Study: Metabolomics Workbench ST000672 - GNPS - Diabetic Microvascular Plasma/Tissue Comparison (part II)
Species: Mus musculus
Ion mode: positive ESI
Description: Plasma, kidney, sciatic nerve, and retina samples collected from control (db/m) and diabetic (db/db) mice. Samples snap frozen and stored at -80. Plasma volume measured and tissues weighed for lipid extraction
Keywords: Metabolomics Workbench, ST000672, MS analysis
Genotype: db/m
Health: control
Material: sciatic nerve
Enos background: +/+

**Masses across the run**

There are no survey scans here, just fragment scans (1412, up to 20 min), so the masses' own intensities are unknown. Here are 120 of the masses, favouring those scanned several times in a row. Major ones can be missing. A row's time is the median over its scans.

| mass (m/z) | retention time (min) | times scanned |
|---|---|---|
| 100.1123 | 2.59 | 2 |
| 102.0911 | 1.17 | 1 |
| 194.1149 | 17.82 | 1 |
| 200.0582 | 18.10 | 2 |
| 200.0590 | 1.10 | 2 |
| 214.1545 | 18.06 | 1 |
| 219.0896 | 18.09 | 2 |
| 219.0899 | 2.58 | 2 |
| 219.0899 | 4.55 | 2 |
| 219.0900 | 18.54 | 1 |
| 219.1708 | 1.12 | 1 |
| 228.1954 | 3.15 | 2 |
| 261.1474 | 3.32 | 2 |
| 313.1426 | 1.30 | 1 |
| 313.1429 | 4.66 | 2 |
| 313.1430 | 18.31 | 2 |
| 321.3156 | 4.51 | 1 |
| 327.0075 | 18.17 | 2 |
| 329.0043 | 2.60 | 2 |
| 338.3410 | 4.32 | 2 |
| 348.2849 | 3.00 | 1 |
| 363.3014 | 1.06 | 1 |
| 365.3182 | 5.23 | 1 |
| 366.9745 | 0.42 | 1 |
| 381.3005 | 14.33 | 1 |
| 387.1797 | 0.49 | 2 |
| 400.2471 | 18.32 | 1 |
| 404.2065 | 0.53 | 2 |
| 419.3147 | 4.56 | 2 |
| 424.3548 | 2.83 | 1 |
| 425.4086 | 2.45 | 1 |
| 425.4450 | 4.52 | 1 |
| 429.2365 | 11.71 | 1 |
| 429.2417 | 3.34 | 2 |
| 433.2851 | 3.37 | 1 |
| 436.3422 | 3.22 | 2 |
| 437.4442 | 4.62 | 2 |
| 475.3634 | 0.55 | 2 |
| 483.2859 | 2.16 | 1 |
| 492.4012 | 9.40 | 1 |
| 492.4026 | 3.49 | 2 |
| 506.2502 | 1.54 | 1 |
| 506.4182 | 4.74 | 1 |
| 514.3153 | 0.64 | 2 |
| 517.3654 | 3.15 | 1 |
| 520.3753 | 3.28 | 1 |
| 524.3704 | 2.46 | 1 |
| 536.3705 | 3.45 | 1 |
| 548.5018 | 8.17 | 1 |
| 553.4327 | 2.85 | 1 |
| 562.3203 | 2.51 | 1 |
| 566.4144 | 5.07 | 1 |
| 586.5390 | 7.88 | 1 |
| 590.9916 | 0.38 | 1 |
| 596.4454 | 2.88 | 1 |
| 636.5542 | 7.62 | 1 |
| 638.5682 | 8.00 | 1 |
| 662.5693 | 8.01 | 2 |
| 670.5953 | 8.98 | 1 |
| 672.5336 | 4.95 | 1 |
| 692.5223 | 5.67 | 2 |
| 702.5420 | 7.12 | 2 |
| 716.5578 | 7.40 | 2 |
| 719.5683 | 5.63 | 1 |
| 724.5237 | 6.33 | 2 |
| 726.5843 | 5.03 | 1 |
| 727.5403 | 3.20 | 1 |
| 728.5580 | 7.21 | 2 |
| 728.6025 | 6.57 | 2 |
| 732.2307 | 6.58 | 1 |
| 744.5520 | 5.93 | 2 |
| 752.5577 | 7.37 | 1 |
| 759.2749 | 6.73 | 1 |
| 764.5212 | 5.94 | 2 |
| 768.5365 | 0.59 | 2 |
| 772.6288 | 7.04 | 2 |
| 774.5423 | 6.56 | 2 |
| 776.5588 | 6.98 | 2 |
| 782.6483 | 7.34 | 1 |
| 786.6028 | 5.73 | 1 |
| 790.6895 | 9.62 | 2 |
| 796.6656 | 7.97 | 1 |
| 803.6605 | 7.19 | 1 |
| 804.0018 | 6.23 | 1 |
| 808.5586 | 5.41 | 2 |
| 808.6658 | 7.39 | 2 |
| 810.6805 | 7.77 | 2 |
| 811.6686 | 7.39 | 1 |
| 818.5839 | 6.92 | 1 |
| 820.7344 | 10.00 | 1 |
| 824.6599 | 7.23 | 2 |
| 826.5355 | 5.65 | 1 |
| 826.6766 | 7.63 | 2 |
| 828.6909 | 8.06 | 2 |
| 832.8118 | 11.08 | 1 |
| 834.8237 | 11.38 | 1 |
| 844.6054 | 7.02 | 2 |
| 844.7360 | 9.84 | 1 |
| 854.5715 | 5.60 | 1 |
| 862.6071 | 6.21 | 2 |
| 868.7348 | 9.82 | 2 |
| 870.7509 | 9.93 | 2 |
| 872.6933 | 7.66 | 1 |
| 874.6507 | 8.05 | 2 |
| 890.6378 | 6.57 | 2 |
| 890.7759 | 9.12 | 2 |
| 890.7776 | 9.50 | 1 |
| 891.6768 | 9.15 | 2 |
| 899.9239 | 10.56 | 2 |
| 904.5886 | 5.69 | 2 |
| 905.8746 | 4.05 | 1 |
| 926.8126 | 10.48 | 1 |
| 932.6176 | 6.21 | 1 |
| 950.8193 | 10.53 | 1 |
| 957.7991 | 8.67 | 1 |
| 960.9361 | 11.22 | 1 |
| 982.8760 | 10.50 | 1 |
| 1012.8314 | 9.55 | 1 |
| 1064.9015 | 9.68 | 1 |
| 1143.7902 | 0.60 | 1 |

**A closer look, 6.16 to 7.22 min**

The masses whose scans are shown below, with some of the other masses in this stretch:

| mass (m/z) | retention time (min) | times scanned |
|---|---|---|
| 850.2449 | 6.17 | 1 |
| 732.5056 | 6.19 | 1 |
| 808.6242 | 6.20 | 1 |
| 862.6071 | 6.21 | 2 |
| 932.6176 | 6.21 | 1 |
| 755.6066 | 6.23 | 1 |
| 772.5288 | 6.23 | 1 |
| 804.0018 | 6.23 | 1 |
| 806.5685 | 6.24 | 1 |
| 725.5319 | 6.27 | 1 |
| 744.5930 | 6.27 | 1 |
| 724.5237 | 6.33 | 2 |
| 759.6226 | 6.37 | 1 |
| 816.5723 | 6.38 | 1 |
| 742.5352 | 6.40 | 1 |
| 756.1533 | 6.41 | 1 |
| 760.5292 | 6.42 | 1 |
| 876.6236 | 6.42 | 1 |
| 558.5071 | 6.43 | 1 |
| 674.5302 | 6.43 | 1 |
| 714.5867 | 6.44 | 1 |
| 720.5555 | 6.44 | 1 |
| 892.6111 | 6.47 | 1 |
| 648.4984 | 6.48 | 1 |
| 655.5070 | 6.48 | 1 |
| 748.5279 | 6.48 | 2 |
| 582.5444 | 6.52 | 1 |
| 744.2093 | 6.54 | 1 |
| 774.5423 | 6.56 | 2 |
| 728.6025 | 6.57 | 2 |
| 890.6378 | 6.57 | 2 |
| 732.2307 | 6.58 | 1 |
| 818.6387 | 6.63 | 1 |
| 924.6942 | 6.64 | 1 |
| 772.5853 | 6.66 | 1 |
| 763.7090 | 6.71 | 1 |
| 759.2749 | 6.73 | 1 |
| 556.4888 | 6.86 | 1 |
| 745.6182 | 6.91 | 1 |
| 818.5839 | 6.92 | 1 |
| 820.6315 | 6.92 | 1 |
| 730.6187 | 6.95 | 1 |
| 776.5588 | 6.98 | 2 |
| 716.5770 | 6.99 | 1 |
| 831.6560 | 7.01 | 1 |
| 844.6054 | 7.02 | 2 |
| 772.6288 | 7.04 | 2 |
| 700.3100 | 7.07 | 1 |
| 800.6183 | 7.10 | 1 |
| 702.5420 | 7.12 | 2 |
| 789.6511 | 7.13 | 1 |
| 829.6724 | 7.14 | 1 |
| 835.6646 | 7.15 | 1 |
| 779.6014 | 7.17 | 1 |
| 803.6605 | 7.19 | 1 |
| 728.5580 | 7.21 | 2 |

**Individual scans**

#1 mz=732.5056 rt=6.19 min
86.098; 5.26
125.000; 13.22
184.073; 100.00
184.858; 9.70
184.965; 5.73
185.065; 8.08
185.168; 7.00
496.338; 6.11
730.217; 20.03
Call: Formula candidates: C39H76NO7P2+, score 0.15. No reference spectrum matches.

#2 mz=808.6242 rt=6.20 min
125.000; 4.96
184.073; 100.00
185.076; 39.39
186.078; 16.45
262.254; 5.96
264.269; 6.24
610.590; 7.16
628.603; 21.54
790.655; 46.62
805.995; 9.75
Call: Ion formula probably C47H87NO7P+.
Peaks: 628.603: C42H78NO2+; 264.269: C18H34N+; 262.254: C18H32N+; 184.073: C5H15NO4P+; 125.000: C2H6O4P+

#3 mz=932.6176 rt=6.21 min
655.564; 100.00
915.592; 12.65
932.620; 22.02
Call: Lipid: PI 40:4 (C49H87O13P, [M+NH4]+).
Peaks: 932.620: precursor; 915.592: C49H88O13P+; 655.564: C43H75O4+

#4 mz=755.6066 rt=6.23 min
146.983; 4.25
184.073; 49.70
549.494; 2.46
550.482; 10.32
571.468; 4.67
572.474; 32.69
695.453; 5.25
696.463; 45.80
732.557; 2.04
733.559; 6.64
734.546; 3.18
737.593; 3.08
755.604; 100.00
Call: Likely formula C43H83N2O6P ([M+H]+, ion C43H84N2O6P+).

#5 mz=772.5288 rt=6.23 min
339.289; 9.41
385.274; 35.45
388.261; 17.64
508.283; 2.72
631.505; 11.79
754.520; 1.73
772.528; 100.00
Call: Likely the lipid PE O-40:9 (C45H74NO7P, [M+H]+). Estimated probability 0.72.
Peaks: 772.528: precursor; 754.520: C45H73NO6P+; 508.283: C27H43NO6P+; 388.261: C20H39NO4P+; 339.289: C21H39O3+

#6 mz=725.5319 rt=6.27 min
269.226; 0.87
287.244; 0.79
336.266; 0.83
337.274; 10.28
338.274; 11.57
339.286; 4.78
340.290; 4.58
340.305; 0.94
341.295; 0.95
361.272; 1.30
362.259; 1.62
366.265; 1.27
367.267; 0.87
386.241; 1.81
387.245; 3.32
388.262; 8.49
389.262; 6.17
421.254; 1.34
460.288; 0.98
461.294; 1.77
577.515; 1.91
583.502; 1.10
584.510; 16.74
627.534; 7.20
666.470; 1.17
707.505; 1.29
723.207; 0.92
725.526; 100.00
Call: Tentatively the lipid PE O-36:5 (C41H74NO7P, [M+H]+). The selected precursor is its M+1 isotope peak. Estimated probability 0.61.

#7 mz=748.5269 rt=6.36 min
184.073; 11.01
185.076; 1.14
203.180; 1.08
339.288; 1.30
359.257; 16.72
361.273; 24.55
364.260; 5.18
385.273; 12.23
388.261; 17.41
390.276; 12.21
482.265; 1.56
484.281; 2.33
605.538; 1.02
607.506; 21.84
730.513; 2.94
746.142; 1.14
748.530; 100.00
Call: The ion is C43H75NO7P+. Estimated probability 0.99. Class: Glycerophospholipids.
Peaks: 748.530: precursor; 730.513: C43H73NO6P+; 484.281: C25H43NO6P+; 482.265: C25H41NO6P+; 390.276: C20H41NO4P+; 388.261: C20H39NO4P+; 364.260: C18H39NO4P+; 361.273: C23H37O3+; 359.257: C23H35O3+; 339.288: C21H39O3+; 203.180: C15H23+; 184.073: C5H15NO4P+

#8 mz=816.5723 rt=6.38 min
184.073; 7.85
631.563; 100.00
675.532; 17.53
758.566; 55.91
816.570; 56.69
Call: Fragments are those of a phosphatidylserine. Mass fits PS 38:2, C44H82NO10P, as [M+H]+. Only the total of carbons and double bonds is known.
Peaks: 816.570: precursor; 758.566: C42H81NO8P+; 675.532: C38H76O7P+

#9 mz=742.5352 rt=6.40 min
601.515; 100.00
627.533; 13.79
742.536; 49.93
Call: Lipid: PE 36:3 (C41H76NO8P, [M+H]+).

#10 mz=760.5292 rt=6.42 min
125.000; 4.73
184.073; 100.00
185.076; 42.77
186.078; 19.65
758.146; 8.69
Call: ether phosphatidylcholine; PC O-36:8; C44H74NO7P; [M+H]+.
Peaks: 184.073: C5H15NO4P+; 125.000: C2H6O4P+

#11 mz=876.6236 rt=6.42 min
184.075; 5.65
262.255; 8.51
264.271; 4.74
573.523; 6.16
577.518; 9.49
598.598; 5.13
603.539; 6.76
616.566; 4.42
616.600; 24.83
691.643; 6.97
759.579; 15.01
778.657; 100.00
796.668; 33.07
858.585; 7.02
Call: Likely formula C47H89NO11S ([M+H]+, ion C47H90NO11S+). Estimated probability 0.95. Class: Sphingolipids.
Peaks: 796.668: C47H90NO8+; 778.657: C47H88NO7+; 691.643: C45H87O2S+; 616.600: C41H78NO2+; 616.566: C40H74NO3+; 598.598: C38H80NOS+; 577.518: C37H69O4+; 573.523: C38H69O3+; 264.271: C18H34N+; 262.255: C18H32N+; 184.075: C12H10NO+

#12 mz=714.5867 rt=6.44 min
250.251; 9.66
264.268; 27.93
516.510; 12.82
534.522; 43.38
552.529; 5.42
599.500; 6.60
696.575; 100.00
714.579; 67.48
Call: Tentative: HexCer 35:1;O2 (C41H79NO8, [M+H]+). Belongs to hexosylceramide.
Peaks: 696.575: C41H78NO7+; 534.522: C35H68NO2+; 264.268: C18H34N+

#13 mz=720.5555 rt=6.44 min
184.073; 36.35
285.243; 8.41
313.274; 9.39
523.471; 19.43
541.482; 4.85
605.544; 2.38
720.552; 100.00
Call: Level 3: PC 31:0 | C39H78NO8P | [M+H]+.
Peaks: 720.552: precursor; 541.482: C33H65O5+; 523.471: C33H63O4+; 313.274: C19H37O3+; 285.243: C17H33O3+; 184.073: C5H15NO4P+

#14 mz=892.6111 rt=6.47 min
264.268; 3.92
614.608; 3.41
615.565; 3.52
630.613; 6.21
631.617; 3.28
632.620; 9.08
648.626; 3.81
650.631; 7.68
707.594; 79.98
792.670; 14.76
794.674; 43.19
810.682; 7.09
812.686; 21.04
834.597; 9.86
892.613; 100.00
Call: Ion formula probably C50H87NO10P+. This scan alone may not settle the call.

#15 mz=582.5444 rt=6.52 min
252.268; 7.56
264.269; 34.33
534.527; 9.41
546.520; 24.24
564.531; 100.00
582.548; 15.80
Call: Ion formula probably C36H72NO4+. This ion alone may not settle the call.

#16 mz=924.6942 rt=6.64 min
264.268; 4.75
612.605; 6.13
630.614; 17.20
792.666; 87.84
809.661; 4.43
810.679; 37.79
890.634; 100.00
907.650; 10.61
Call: Ion formula probably C48H98N3O11S+. This ion alone may not settle the call. Estimated probability 0.72.
Peaks: 612.605: C37H78N3O3+; 264.268: C18H34N+

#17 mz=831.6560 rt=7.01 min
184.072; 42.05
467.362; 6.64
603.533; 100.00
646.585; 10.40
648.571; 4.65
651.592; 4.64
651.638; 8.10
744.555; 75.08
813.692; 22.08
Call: The ion is C46H92N2O8P+.

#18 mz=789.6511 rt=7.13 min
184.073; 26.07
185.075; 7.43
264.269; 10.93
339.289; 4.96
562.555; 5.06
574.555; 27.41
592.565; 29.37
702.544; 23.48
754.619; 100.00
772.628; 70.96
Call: Ion formula probably C44H89N2O9+. Estimated probability 0.69.
Peaks: 772.628: C44H86NO9+; 754.619: C44H84NO8+; 592.565: C38H74NO3+; 562.555: C37H72NO2+; 339.289: C21H39O3+; 264.269: C18H34N+

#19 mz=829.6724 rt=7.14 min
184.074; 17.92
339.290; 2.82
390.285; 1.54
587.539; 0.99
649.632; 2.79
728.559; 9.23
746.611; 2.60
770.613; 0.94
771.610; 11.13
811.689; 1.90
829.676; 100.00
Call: Likely formula C47H93N2O7P ([M+H]+, ion C47H94N2O7P+). Estimated probability 0.71.
Peaks: 829.676: precursor; 746.611: C42H85NO7P+; 728.559: C41H79NO7P+; 649.632: C46H81O+; 339.290: C21H39O3+; 184.074: C5H15NO4P+

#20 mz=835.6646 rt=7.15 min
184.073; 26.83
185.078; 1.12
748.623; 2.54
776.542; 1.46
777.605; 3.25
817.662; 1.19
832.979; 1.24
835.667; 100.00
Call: Ion formula probably C49H92N2O6P+. Estimated probability 0.70.
Peaks: 835.667: precursor; 817.662: C49H90N2O5P+; 777.605: C46H84NO6P+•; 184.073: C5H15NO4P+

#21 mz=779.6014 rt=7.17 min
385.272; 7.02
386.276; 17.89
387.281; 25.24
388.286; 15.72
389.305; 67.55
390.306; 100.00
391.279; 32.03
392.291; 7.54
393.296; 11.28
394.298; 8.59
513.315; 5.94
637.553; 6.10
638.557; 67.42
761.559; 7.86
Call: Ion formula probably C43H85N2NaO6P+. This ion alone may not settle the call. Estimated probability 0.81.
Peaks: 388.286: C24H38NO3+

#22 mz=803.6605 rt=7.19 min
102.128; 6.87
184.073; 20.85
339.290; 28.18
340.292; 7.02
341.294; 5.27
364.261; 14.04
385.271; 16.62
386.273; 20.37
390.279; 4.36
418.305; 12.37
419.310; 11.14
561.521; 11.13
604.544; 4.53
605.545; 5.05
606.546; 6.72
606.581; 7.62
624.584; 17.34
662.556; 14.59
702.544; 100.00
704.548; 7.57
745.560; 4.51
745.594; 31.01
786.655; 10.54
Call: Tentatively the lipid PE O-40:2 (C45H88NO7P, [M+NH4]+). Estimated probability 0.59.
Peaks: 702.544: C39H77NO7P+; 606.581: C39H76NO3+; 606.546: C38H72NO4+; 604.544: C35H75NO4P+; 184.073: C5H15NO4P+; 102.128: C6H16N+

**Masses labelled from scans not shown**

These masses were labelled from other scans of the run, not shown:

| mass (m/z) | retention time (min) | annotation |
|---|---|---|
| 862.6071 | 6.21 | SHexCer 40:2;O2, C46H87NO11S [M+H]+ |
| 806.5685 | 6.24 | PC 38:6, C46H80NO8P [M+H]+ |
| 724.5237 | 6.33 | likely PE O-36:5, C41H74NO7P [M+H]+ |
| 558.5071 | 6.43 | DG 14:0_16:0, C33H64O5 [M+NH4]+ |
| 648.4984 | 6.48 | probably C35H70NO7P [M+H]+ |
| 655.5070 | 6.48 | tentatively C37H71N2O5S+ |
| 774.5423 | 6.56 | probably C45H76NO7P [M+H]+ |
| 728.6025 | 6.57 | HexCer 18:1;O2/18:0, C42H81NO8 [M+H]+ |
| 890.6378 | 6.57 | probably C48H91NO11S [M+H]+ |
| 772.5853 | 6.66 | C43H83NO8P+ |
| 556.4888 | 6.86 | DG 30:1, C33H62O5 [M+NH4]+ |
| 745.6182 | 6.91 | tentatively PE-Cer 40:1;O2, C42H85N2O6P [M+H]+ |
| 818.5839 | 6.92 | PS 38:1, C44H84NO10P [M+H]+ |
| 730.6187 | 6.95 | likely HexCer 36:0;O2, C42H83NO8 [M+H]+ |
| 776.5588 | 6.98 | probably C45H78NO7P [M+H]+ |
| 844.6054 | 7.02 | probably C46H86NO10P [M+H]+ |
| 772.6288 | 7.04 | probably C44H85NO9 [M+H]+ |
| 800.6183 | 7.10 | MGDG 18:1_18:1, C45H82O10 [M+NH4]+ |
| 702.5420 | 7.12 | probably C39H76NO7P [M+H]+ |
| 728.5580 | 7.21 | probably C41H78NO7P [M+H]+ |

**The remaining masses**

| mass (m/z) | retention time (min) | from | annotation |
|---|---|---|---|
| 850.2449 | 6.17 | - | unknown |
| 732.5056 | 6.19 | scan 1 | unknown |
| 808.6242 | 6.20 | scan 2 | tentatively C47H87NO7P+ |
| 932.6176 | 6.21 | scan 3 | PI 40:4, C49H87O13P [M+NH4]+ |
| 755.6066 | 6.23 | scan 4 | probably C43H83N2O6P [M+H]+ |
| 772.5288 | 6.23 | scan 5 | likely PE O-40:9, C45H74NO7P [M+H]+ |
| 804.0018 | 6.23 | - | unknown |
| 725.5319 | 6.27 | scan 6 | perhaps an isotope peak of C41H75NO7P+ |
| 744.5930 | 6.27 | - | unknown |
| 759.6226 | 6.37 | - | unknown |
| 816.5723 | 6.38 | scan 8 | PS 38:2, C44H82NO10P [M+H]+ |
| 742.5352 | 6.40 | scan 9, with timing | PE 36:3, C41H76NO8P [M+H]+, though it may just be [M+Na]+ of the molecule that gives 720.5555 (PC 31:0) |
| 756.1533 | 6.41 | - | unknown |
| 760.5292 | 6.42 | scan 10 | PC O-36:8, C44H74NO7P [M+H]+ |
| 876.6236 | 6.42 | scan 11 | probably C47H89NO11S [M+H]+ |
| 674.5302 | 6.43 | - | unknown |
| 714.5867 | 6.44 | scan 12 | tentatively HexCer 35:1;O2 or an isomer, C41H79NO8 [M+H]+ |
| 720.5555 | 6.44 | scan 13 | PC 31:0, C39H78NO8P [M+H]+ |
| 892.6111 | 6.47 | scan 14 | tentatively C50H87NO10P+ |
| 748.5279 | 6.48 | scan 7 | C43H75NO7P+ |
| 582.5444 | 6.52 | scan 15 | tentatively C36H72NO4+ |
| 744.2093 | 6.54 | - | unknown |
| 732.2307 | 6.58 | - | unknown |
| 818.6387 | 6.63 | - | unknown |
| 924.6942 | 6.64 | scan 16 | tentatively C48H98N3O11S+ |
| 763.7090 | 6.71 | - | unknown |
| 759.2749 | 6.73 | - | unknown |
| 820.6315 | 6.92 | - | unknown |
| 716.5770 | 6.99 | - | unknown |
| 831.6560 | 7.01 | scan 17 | probably C46H92N2O8P+ |
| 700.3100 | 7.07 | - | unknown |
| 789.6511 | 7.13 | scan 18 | tentatively C44H89N2O9+ |
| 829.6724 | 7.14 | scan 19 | probably C47H93N2O7P [M+H]+ |
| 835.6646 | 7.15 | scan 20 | tentatively C49H92N2O6P+ |
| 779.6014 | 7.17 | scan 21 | tentatively C43H85N2NaO6P+ |
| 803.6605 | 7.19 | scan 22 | tentatively PE O-40:2, C45H88NO7P [M+NH4]+ |